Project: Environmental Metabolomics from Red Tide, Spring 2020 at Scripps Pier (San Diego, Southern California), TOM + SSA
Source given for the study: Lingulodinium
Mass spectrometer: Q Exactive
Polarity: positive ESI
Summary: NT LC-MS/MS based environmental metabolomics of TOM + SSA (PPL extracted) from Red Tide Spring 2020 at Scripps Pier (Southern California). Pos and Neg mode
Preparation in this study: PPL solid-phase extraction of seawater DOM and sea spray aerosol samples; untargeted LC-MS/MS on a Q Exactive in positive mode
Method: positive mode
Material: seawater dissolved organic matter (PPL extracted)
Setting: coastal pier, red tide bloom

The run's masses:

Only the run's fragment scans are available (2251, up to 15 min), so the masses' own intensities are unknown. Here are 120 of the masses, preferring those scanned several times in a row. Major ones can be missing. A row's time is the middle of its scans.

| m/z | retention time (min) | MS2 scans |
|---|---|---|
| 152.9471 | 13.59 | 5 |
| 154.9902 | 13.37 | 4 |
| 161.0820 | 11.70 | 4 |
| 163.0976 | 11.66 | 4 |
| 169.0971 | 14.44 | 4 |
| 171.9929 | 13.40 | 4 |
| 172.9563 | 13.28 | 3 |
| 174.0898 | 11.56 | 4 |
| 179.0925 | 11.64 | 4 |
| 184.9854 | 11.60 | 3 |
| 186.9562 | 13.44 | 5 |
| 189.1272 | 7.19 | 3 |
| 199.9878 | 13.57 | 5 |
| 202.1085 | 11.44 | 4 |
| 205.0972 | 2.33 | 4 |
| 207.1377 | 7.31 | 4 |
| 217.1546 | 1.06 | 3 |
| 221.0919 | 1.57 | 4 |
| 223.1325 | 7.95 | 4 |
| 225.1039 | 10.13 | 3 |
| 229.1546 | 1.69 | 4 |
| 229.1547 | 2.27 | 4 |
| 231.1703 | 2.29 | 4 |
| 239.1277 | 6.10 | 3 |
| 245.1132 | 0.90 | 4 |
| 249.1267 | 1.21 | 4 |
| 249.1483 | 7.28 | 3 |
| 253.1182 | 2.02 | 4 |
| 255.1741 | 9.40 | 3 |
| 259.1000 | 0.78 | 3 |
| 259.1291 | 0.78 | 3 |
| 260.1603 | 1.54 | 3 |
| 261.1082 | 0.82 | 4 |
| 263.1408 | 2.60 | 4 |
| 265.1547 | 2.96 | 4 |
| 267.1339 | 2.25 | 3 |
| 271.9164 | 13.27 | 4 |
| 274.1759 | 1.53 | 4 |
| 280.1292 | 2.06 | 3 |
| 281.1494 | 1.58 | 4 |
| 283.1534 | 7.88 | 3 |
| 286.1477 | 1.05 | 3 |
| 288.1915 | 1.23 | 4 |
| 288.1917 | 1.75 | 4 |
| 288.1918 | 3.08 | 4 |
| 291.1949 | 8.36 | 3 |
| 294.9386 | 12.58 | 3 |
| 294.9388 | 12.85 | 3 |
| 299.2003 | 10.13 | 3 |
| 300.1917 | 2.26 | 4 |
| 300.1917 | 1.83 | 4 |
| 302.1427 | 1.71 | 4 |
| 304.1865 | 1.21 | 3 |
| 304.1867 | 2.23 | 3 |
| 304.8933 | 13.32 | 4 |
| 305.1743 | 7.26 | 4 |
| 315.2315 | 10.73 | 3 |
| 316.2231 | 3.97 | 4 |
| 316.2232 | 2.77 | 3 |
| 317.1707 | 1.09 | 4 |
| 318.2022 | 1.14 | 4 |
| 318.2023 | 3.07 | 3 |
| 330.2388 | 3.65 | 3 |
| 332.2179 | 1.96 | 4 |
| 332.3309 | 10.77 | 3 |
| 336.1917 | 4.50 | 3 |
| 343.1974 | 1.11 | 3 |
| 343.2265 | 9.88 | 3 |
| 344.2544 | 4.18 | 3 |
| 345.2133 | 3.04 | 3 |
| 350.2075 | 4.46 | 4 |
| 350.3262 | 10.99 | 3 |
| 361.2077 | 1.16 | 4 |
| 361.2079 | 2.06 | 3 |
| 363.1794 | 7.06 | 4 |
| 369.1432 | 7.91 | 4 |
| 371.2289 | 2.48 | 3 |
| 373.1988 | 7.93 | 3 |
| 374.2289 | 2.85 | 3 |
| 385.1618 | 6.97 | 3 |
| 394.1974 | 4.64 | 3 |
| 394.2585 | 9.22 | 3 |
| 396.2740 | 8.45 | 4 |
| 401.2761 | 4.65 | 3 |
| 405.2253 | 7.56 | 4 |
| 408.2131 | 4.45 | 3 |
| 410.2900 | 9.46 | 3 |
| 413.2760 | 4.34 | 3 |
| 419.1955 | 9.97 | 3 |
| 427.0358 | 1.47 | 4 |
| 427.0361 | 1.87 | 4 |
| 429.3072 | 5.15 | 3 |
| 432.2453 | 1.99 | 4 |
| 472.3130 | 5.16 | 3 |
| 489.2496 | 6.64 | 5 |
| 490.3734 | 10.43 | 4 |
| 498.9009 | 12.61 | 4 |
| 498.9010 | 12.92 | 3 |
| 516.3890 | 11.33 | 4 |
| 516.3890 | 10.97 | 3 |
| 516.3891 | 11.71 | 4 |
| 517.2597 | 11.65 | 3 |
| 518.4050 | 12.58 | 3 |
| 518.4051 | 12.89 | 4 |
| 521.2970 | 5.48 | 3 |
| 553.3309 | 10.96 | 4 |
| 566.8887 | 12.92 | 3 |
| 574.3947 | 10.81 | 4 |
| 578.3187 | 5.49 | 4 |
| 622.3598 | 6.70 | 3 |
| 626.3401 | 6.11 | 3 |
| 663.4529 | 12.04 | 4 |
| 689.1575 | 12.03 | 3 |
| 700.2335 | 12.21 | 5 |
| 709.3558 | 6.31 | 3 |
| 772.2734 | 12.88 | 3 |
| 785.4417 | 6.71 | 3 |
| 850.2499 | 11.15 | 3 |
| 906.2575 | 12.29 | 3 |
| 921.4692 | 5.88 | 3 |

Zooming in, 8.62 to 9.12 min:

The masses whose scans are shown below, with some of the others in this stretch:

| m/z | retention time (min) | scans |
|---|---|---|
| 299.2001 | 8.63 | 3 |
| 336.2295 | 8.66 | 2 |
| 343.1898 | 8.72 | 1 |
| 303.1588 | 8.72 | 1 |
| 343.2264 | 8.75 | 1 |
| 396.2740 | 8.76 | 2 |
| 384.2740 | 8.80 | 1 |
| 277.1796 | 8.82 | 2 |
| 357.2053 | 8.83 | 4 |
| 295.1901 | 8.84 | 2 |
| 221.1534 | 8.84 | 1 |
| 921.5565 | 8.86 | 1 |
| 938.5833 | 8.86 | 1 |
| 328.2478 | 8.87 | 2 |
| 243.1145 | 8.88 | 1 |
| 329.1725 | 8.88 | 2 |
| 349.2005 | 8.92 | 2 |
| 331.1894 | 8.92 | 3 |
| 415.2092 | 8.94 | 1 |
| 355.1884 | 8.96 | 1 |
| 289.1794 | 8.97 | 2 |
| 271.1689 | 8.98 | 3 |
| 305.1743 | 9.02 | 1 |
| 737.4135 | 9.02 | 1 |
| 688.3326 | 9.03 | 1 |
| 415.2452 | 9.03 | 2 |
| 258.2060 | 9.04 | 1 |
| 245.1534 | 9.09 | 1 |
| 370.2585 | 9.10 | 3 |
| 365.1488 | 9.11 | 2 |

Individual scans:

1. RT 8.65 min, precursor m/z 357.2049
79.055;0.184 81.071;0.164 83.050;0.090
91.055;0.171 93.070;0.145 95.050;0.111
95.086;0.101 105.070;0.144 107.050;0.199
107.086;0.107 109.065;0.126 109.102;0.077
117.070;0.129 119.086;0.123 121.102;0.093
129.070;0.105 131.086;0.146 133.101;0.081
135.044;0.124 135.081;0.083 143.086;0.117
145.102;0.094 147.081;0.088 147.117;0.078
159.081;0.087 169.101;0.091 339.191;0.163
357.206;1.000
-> Ion formula C22H29O4+; adduct and structure open.
Assigned peaks: 357.206 C22H29O4+ precursor | 169.101 C13H13+ | 159.081 C11H11O+ | 147.117 C11H15+ | 147.081 C10H11O+ | 145.102 C11H13+ | 143.086 C11H11+ | 135.081 C9H11O+ | 135.044 C8H7O2+ | 133.101 C10H13+ | 131.086 C10H11+ | 129.070 C10H9+ | 121.102 C9H13+ | 119.086 C9H11+ | 117.070 C9H9+ | 109.102 C8H13+ | 109.065 C7H9O+ | 107.086 C8H11+ | 107.050 C7H7O+ | 105.070 C8H9+ | 95.086 C7H11+ | 95.050 C6H7O+ | 93.070 C7H9+ | 91.055 C7H7+ | 83.050 C5H7O+ | 81.071 C6H9+ | 79.055 C6H7+

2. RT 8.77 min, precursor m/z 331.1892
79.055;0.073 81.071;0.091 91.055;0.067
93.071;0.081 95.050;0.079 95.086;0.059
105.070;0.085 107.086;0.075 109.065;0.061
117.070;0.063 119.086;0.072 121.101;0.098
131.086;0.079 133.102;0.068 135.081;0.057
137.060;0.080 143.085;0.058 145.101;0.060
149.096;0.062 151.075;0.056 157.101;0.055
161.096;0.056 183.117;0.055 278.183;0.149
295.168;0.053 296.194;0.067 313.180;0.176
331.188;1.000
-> Mass differences fit H2O to 313.180, 2 H2O to 295.168. Small ions: 157.101 C12H13+, 149.096 C10H13O+, 145.101 C11H13+, 143.085 C11H11+, 137.060 C8H9O2+, 135.081 C9H11O+, 133.102 C10H13+, 131.086 C10H11+, 121.101 C9H13+, 119.086 C9H11+, 117.070 C9H9+, 109.065 C7H9O+, 107.086 C8H11+, 105.070 C8H9+, 95.086 C7H11+, 95.050 C6H7O+, 93.071 C7H9+, 91.055 C7H7+, 79.055 C6H7+. Often a marker: 91.055 (benzyl or tropylium); isomers are possible.

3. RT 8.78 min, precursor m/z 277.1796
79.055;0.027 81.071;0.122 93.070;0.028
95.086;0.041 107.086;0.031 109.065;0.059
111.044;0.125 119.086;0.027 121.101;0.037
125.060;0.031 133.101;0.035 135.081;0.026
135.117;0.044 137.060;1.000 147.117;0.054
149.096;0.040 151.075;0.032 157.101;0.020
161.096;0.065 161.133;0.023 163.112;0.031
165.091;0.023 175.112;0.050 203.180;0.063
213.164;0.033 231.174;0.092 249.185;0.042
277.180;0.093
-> Ion formula C17H25O3+; adduct and structure open.
Assigned peaks: 277.180 C17H25O3+ precursor | 249.185 C16H25O2+ (CO lost) | 231.174 C16H23O+ (CH2O2 lost) | 203.180 C15H23+ (C2H2O3 lost) | 175.112 C12H15O+ | 161.096 C11H13O+ | 147.117 C11H15+ | 137.060 C8H9O2+ | 135.117 C10H15+ | 111.044 C6H7O2+ | 109.065 C7H9O+ | 95.086 C7H11+ | 81.071 C6H9+

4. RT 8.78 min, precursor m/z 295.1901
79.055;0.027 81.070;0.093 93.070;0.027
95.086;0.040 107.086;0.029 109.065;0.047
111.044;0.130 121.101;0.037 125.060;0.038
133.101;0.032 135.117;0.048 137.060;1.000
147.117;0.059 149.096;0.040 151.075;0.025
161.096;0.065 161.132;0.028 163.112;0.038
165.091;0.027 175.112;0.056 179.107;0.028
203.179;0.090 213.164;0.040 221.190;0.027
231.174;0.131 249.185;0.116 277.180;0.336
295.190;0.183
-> Ion formula C17H27O4+; adduct and structure open.
Assigned peaks: 295.190 C17H27O4+ precursor | 277.180 C17H25O3+ (H2O lost) | 249.185 C16H25O2+ (CH2O2 lost) | 231.174 C16H23O+ (CH2O2 + H2O lost) | 203.179 C15H23+ (C2H4O4 lost) | 175.112 C12H15O+ | 161.096 C11H13O+ | 149.096 C10H13O+ | 147.117 C11H15+ | 137.060 C8H9O2+ | 135.117 C10H15+ | 111.044 C6H7O2+ | 109.065 C7H9O+ | 81.070 C6H9+

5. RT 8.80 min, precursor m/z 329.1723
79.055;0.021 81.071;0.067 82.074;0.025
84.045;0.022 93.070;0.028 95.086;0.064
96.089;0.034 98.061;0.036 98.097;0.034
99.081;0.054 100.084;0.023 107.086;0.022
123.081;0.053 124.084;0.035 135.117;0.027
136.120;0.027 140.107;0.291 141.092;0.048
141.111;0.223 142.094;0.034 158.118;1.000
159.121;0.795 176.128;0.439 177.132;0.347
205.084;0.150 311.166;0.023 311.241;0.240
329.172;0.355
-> Small ions: 158.118 C8H16NO2+, 140.107 C8H14NO+, 123.081 C8H11O+, 99.081 C6H11O+, 95.086 C7H11+, 81.071 C6H9+.

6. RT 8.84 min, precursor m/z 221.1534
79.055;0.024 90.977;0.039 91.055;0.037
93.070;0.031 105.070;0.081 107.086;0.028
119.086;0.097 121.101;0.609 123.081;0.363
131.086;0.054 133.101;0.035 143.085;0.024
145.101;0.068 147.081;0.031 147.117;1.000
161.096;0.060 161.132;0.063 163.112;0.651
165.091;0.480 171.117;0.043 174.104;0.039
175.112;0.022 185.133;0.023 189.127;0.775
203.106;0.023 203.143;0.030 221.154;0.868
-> Ion formula C14H21O2+; adduct and structure open.
Assigned peaks: 221.154 C14H21O2+ precursor | 189.127 C13H17O+ (CH4O lost) | 171.117 C13H15+ | 165.091 C10H13O2+ (C4H8 lost) | 163.112 C11H15O+ (C3H6O lost) | 161.132 C12H17+ (C2H4O2 lost) | 161.096 C11H13O+ (C3H8O lost) | 147.117 C11H15+ (C3H6O2 lost) | 145.101 C11H13+ (C3H8O2 lost) | 131.086 C10H11+ (C4H10O2 lost) | 123.081 C8H11O+ (C6H10O lost) | 121.101 C9H13+ | 119.086 C9H11+ | 105.070 C8H9+

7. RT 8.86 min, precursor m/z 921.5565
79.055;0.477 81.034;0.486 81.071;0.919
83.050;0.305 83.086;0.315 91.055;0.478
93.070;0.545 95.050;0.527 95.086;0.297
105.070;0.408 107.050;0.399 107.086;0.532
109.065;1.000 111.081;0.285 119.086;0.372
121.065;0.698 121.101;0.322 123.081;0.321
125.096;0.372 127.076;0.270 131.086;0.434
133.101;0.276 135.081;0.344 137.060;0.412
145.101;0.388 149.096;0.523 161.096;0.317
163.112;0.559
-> Best ion formula, uncertain: C50H81O15+.
Assigned peaks: 163.112 C11H15O+ | 161.096 C11H13O+ | 149.096 C10H13O+ | 145.101 C11H13+ | 137.060 C8H9O2+ | 135.081 C9H11O+ | 133.101 C10H13+ | 131.086 C10H11+ | 127.076 C7H11O2+ | 125.096 C8H13O+ | 123.081 C8H11O+ | 121.101 C9H13+ | 121.065 C8H9O+ | 119.086 C9H11+ | 111.081 C7H11O+ | 109.065 C7H9O+ | 107.086 C8H11+ | 107.050 C7H7O+ | 105.070 C8H9+ | 95.086 C7H11+ | 95.050 C6H7O+ | 93.070 C7H9+ | 91.055 C7H7+ | 83.086 C6H11+ | 83.050 C5H7O+ | 81.071 C6H9+ | 81.034 C5H5O+ | 79.055 C6H7+

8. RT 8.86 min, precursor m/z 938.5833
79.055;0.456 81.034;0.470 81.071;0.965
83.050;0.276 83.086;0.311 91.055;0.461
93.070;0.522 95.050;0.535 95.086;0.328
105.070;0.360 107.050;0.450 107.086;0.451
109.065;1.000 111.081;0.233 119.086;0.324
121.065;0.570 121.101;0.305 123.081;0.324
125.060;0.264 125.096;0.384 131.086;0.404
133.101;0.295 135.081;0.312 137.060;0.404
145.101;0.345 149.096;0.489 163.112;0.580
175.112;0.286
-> C50H84NO15+; most likely C50H80O15 as [M+NH4]+. No structure assigned.
Assigned peaks: 175.112 C12H15O+ | 163.112 C11H15O+ | 149.096 C10H13O+ | 145.101 C11H13+ | 137.060 C8H9O2+ | 135.081 C9H11O+ | 133.101 C10H13+ | 131.086 C10H11+ | 125.096 C8H13O+ | 125.060 C7H9O2+ | 123.081 C8H11O+ | 121.101 C9H13+ | 121.065 C8H9O+ | 119.086 C9H11+ | 111.081 C7H11O+ | 109.065 C7H9O+ | 107.086 C8H11+ | 107.050 C7H7O+ | 105.070 C8H9+ | 95.086 C7H11+ | 95.050 C6H7O+ | 93.070 C7H9+ | 91.055 C7H7+ | 83.086 C6H11+ | 83.050 C5H7O+ | 81.071 C6H9+ | 81.034 C5H5O+ | 79.055 C6H7+

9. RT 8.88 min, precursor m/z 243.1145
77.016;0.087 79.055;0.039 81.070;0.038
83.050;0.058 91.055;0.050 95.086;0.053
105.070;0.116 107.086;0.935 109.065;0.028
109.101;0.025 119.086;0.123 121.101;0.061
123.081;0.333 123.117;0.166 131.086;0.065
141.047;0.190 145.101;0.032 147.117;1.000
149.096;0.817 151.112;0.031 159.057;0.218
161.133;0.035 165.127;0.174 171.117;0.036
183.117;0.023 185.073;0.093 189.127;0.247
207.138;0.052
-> Best ion formula, uncertain: C13H20ClO2+.
Assigned peaks: 207.138 C13H19O2+ (HCl lost) | 189.127 C13H17O+ | 185.073 C10H14ClO+ (C3H6O lost) | 165.127 C11H17O+ (C2H3ClO lost) | 159.057 C8H12ClO+ (C5H8O lost) | 149.096 C10H13O+ (C3H7ClO lost) | 147.117 C11H15+ (C2H5ClO2 lost) | 141.047 C8H10Cl+ | 131.086 C10H11+ | 123.117 C9H15+ | 123.081 C8H11O+ | 121.101 C9H13+ | 119.086 C9H11+ | 107.086 C8H11+ | 105.070 C8H9+ | 95.086 C7H11+ | 91.055 C7H7+ | 83.050 C5H7O+ | 77.016 C3H6Cl+

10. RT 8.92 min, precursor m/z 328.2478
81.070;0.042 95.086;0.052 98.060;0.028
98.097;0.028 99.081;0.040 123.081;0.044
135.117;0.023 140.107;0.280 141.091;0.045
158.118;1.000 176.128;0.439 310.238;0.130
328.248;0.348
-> C18H33NO4, [M+H]+: C1(CC(C)C)NC(=O)CCCCCCCC(C)OC(=O)CC1O or an isomer (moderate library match).
Assigned peaks: 328.248 C18H34NO4+ precursor | 310.238 C18H32NO3+ (H2O lost) | 176.128 C8H18NO3+ | 158.118 C8H16NO2+ | 140.107 C8H14NO+ | 135.117 C10H15+ | 123.081 C8H11O+

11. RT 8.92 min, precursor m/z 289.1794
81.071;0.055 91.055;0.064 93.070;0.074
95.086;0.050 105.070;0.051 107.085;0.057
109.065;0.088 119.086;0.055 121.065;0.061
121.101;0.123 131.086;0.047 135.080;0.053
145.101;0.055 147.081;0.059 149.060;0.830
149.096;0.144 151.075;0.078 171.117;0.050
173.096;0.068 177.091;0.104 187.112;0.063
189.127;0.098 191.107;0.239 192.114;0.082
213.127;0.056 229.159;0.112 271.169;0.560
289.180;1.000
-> Ion formula C18H25O3+; adduct and structure open.
Assigned peaks: 289.180 C18H25O3+ precursor | 271.169 C18H23O2+ (H2O lost) | 229.159 C16H21O+ (C2H4O2 lost) | 213.127 C15H17O+ (C3H8O2 lost) | 191.107 C12H15O2+ (C6H10O lost) | 189.127 C13H17O+ | 187.112 C13H15O+ | 177.091 C11H13O2+ | 173.096 C12H13O+ | 171.117 C13H15+ | 151.075 C9H11O2+ | 149.096 C10H13O+ | 149.060 C9H9O2+ | 147.081 C10H11O+ | 145.101 C11H13+ | 135.080 C9H11O+ | 131.086 C10H11+ | 121.101 C9H13+ | 121.065 C8H9O+ | 119.086 C9H11+ | 109.065 C7H9O+ | 107.085 C8H11+ | 105.070 C8H9+ | 95.086 C7H11+ | 93.070 C7H9+ | 91.055 C7H7+ | 81.071 C6H9+

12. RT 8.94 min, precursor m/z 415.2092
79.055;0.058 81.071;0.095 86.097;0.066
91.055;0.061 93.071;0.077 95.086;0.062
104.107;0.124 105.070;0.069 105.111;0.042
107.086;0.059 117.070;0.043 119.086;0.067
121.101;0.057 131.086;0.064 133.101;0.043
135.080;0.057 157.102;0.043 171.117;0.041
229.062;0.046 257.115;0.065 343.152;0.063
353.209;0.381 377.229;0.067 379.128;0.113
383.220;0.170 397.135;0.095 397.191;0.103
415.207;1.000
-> Small ions: 171.117 C13H15+, 157.102 C12H13+, 135.080 C9H11O+, 133.101 C10H13+, 131.086 C10H11+, 121.101 C9H13+, 119.086 C9H11+, 117.070 C9H9+, 107.086 C8H11+, 105.070 C8H9+, 104.107 C5H14NO+, 95.086 C7H11+, 93.071 C7H9+, 91.055 C7H7+, 86.097 C5H12N+. Often a marker: 104.107 (choline), 91.055 (benzyl or tropylium), 86.097 (leucine or isoleucine immonium); isomers are possible.

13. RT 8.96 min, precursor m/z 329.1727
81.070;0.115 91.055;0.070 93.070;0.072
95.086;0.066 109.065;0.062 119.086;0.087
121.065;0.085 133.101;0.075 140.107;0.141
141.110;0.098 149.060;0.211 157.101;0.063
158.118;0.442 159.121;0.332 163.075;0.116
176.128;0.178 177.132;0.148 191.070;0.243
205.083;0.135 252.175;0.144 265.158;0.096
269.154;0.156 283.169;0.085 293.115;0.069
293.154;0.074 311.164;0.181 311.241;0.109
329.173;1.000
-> Mass differences fit CH2O2 to 283.169, CH2O2 + H2O to 265.158. Small ions: 158.118 C8H16NO2+, 157.101 C12H13+, 140.107 C8H14NO+, 133.101 C10H13+, 121.065 C8H9O+, 119.086 C9H11+, 109.065 C7H9O+, 95.086 C7H11+, 93.070 C7H9+, 91.055 C7H7+, 81.070 C6H9+. Often a marker: 91.055 (benzyl or tropylium); isomers are possible.

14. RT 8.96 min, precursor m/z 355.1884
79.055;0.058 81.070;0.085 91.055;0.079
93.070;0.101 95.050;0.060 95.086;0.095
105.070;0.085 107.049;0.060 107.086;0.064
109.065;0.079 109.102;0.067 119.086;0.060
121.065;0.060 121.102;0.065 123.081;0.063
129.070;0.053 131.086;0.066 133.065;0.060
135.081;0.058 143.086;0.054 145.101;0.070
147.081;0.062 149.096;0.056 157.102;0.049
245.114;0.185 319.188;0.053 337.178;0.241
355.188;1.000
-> Best ion formula, uncertain: C20H28NaO4+.
Assigned peaks: 355.188 C20H28NaO4+ precursor | 337.178 C20H26NaO3+ (H2O lost) | 245.114 C13H18NaO3+ | 157.102 C12H13+ | 149.096 C10H13O+ | 147.081 C10H11O+ | 145.101 C11H13+ | 143.086 C11H11+ | 135.081 C9H11O+ | 133.065 C9H9O+ | 131.086 C10H11+ | 129.070 C10H9+ | 123.081 C8H11O+ | 121.102 C9H13+ | 121.065 C8H9O+ | 119.086 C9H11+ | 109.102 C8H13+ | 109.065 C7H9O+ | 107.086 C8H11+ | 107.049 C7H7O+ | 105.070 C8H9+ | 95.086 C7H11+ | 95.050 C6H7O+ | 93.070 C7H9+ | 91.055 C7H7+ | 81.070 C6H9+ | 79.055 C6H7+

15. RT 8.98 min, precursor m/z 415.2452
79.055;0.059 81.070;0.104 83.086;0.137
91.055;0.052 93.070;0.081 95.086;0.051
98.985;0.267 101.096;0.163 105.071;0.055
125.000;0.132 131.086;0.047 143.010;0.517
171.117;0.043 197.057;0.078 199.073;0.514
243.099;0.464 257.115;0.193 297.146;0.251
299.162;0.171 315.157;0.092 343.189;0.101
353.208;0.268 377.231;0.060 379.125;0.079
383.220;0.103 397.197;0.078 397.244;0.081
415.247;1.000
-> Likely bis(2-butoxyethyl) 2-(3-hydroxybutoxy)ethyl phosphate, CCCCOCCOP(=O)(OCCOCCCC)OCCOCCC(C)O or a close isomer (C18H39O8P, [M+H]+).
Assigned peaks: 415.247 C18H40O8P+ precursor | 383.220 C17H36O7P+ (CH4O lost) | 353.208 C16H34O6P+ (C2H6O2 lost) | 343.189 C14H32O7P+ (C4H8O lost) | 315.157 C12H28O7P+ | 299.162 C12H28O6P+ | 297.146 C12H26O6P+ | 257.115 C9H22O6P+ | 243.099 C8H20O6P+ | 199.073 C6H16O5P+ | 197.057 C6H14O5P+ | 171.117 C13H15+ | 143.010 C2H8O5P+ | 131.086 C10H11+ | 125.000 C2H6O4P+ | 105.071 C8H9+ | 101.096 C6H13O+ | 98.985 H4O4P+ | 95.086 C7H11+ | 93.070 C7H9+ | 91.055 C7H7+ | 83.086 C6H11+ | 81.070 C6H9+ | 79.055 C6H7+

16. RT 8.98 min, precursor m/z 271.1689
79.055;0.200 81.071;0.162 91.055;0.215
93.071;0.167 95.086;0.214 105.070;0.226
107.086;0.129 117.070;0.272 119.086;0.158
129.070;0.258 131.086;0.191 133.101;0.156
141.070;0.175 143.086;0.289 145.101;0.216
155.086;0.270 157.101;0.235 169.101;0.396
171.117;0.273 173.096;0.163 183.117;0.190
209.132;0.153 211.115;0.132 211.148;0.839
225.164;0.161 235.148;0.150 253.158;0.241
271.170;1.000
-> Ion formula C18H23O2+; adduct and structure open.
Assigned peaks: 271.170 C18H23O2+ precursor | 253.158 C18H21O+ (H2O lost) | 235.148 C18H19+ (2 H2O lost) | 225.164 C17H21+ (CH2O2 lost) | 211.148 C16H19+ (C2H4O2 lost) | 209.132 C16H17+ (C2H6O2 lost) | 183.117 C14H15+ (C4H8O2 lost) | 173.096 C12H13O+ (C6H10O lost) | 171.117 C13H15+ | 169.101 C13H13+ | 157.101 C12H13+ | 155.086 C12H11+ | 145.101 C11H13+ | 143.086 C11H11+ | 141.070 C11H9+ | 133.101 C10H13+ | 131.086 C10H11+ | 129.070 C10H9+ | 119.086 C9H11+ | 117.070 C9H9+ | 107.086 C8H11+ | 105.070 C8H9+ | 95.086 C7H11+ | 93.071 C7H9+ | 91.055 C7H7+ | 81.071 C6H9+ | 79.055 C6H7+

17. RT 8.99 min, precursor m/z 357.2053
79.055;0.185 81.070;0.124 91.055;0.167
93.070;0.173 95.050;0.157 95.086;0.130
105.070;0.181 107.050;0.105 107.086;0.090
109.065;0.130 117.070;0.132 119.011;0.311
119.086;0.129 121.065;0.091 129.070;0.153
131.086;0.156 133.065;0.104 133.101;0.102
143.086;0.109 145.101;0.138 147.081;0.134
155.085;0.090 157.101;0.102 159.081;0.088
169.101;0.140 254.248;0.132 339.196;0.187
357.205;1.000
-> Ion formula C22H29O4+; adduct and structure open.
Assigned peaks: 357.205 C22H29O4+ precursor | 339.196 C22H27O3+ (H2O lost) | 169.101 C13H13+ | 159.081 C11H11O+ | 157.101 C12H13+ | 155.085 C12H11+ | 147.081 C10H11O+ | 145.101 C11H13+ | 143.086 C11H11+ | 133.101 C10H13+ | 133.065 C9H9O+ | 131.086 C10H11+ | 129.070 C10H9+ | 121.065 C8H9O+ | 119.086 C9H11+ | 117.070 C9H9+ | 109.065 C7H9O+ | 107.086 C8H11+ | 107.050 C7H7O+ | 105.070 C8H9+ | 95.086 C7H11+ | 95.050 C6H7O+ | 93.070 C7H9+ | 91.055 C7H7+ | 81.070 C6H9+ | 79.055 C6H7+
Structure candidates for C22H30O5 [M+H-H2O]+, most likely first: Cicaprost, CCC#CCC(C)C(O)C#CC1C(O)CC2CC(=CCOCC(=O)O)CC21 (6%) | not listed (94%)

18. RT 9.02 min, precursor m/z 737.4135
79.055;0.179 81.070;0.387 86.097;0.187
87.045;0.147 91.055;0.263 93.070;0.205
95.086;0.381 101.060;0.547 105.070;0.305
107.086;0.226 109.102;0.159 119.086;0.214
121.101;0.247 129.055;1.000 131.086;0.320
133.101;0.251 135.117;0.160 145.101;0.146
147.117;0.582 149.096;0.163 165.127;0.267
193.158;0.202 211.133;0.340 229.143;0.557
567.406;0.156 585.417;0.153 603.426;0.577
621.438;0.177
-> Small ions: 165.127 C11H17O+, 149.096 C10H13O+, 147.117 C11H15+, 145.101 C11H13+, 135.117 C10H15+, 133.101 C10H13+, 131.086 C10H11+, 129.055 C6H9O3+, 121.101 C9H13+, 119.086 C9H11+, 109.102 C8H13+, 107.086 C8H11+, 105.070 C8H9+, 101.060 C5H9O2+, 95.086 C7H11+, 93.070 C7H9+, 91.055 C7H7+, 87.045 C4H7O2+, 86.097 C5H12N+, 81.070 C6H9+, 79.055 C6H7+. Often a marker: 91.055 (benzyl or tropylium), 86.097 (leucine or isoleucine immonium); isomers are possible.

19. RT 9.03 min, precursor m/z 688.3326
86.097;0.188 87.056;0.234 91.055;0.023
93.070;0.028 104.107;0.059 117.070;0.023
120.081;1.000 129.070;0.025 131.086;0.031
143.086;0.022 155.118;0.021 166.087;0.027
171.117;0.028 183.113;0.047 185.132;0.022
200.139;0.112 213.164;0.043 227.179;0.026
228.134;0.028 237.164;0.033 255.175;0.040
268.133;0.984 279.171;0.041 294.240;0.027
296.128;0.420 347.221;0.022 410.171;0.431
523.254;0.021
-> Small ions: 104.107 C5H14NO+, 87.056 C3H7N2O+, 86.097 C5H12N+. Often a marker: 86.097 (leucine or isoleucine immonium); isomers are possible.

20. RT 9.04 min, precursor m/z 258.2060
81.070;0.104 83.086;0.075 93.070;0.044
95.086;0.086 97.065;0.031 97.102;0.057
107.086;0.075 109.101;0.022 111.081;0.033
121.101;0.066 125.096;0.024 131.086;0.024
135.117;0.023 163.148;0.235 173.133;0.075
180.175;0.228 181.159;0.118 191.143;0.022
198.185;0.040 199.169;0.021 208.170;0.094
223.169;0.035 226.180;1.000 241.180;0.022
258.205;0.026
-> Ion formula C14H28NO3+; adduct and structure open. Likely class: Fatty Acyls.
Assigned peaks: 258.205 C14H28NO3+ precursor | 226.180 C13H24NO2+ (CH4O lost) | 208.170 C13H22NO+ | 181.159 C12H21O+ (C2H7NO2 lost) | 180.175 C12H22N+ (C2H6O3 lost) | 173.133 C13H17+ | 163.148 C12H19+ | 121.101 C9H13+ | 107.086 C8H11+ | 97.102 C7H13+ | 95.086 C7H11+ | 93.070 C7H9+ | 83.086 C6H11+ | 81.070 C6H9+

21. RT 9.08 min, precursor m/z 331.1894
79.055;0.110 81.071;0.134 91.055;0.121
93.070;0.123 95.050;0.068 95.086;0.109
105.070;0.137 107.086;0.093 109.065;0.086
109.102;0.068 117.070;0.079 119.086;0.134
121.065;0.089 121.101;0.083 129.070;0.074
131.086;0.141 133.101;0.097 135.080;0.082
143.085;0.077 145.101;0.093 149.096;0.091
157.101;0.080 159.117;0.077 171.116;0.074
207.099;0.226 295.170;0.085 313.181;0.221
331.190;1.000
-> Ion formula C20H27O4+; adduct and structure open.
Assigned peaks: 331.190 C20H27O4+ precursor | 313.181 C20H25O3+ (H2O lost) | 295.170 C20H23O2+ (2 H2O lost) | 171.116 C13H15+ | 159.117 C12H15+ | 157.101 C12H13+ | 149.096 C10H13O+ | 145.101 C11H13+ | 143.085 C11H11+ | 135.080 C9H11O+ | 133.101 C10H13+ | 131.086 C10H11+ | 129.070 C10H9+ | 121.101 C9H13+ | 121.065 C8H9O+ | 119.086 C9H11+ | 117.070 C9H9+ | 109.102 C8H13+ | 109.065 C7H9O+ | 107.086 C8H11+ | 105.070 C8H9+ | 95.086 C7H11+ | 95.050 C6H7O+ | 93.070 C7H9+ | 91.055 C7H7+ | 81.071 C6H9+ | 79.055 C6H7+

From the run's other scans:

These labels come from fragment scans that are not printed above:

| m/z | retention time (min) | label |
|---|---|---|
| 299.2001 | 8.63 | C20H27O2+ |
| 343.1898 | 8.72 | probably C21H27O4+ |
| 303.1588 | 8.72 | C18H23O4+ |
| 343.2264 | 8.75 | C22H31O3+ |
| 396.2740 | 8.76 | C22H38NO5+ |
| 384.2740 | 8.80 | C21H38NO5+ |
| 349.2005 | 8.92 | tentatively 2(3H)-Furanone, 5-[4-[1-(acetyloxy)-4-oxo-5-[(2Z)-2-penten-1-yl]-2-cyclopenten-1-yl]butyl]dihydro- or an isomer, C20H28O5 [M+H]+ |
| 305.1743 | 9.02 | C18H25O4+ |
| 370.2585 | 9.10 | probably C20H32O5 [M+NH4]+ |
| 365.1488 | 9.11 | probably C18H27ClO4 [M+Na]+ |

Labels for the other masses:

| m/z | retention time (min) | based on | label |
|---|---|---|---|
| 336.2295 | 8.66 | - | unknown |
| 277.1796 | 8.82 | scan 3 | C17H25O3+ |
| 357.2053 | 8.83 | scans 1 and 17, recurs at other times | C22H29O4+ (perhaps background, or a peak's tail) |
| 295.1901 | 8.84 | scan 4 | C17H27O4+ |
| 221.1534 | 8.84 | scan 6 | C14H21O2+ |
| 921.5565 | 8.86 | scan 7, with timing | probably [M+H]+ of the molecule that gives 938.5833 (C50H80O15) |
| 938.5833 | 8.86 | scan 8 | probably C50H80O15 [M+NH4]+ |
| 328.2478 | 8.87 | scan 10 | tentatively CC(C)CC1NC(=O)CCCCCCCC(C)OC(=O)CC1O or an isomer, C18H33NO4 [M+H]+ |
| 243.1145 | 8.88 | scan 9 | tentatively C13H20ClO2+ |
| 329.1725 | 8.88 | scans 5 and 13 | unknown |
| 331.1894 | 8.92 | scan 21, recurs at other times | C20H27O4+ (perhaps background, or a peak's tail) |
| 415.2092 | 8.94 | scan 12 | unknown |
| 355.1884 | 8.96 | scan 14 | tentatively C20H28NaO4+ |
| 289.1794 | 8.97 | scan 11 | C18H25O3+ |
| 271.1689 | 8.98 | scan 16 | C18H23O2+ |
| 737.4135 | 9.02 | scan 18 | unknown |
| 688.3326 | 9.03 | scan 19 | unknown |
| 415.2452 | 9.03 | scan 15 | likely bis(2-butoxyethyl) 2-(3-hydroxybutoxy)ethyl phosphate or an isomer, C18H39O8P [M+H]+, usually a lab contaminant |
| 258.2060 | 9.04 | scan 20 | C14H28NO3+ |
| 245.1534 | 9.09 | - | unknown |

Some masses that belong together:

- At 8.86 min, 2 masses probably come from one molecule, C50H80O15: 938.5833 [M+NH4]+ and 921.5565 [M+H]+.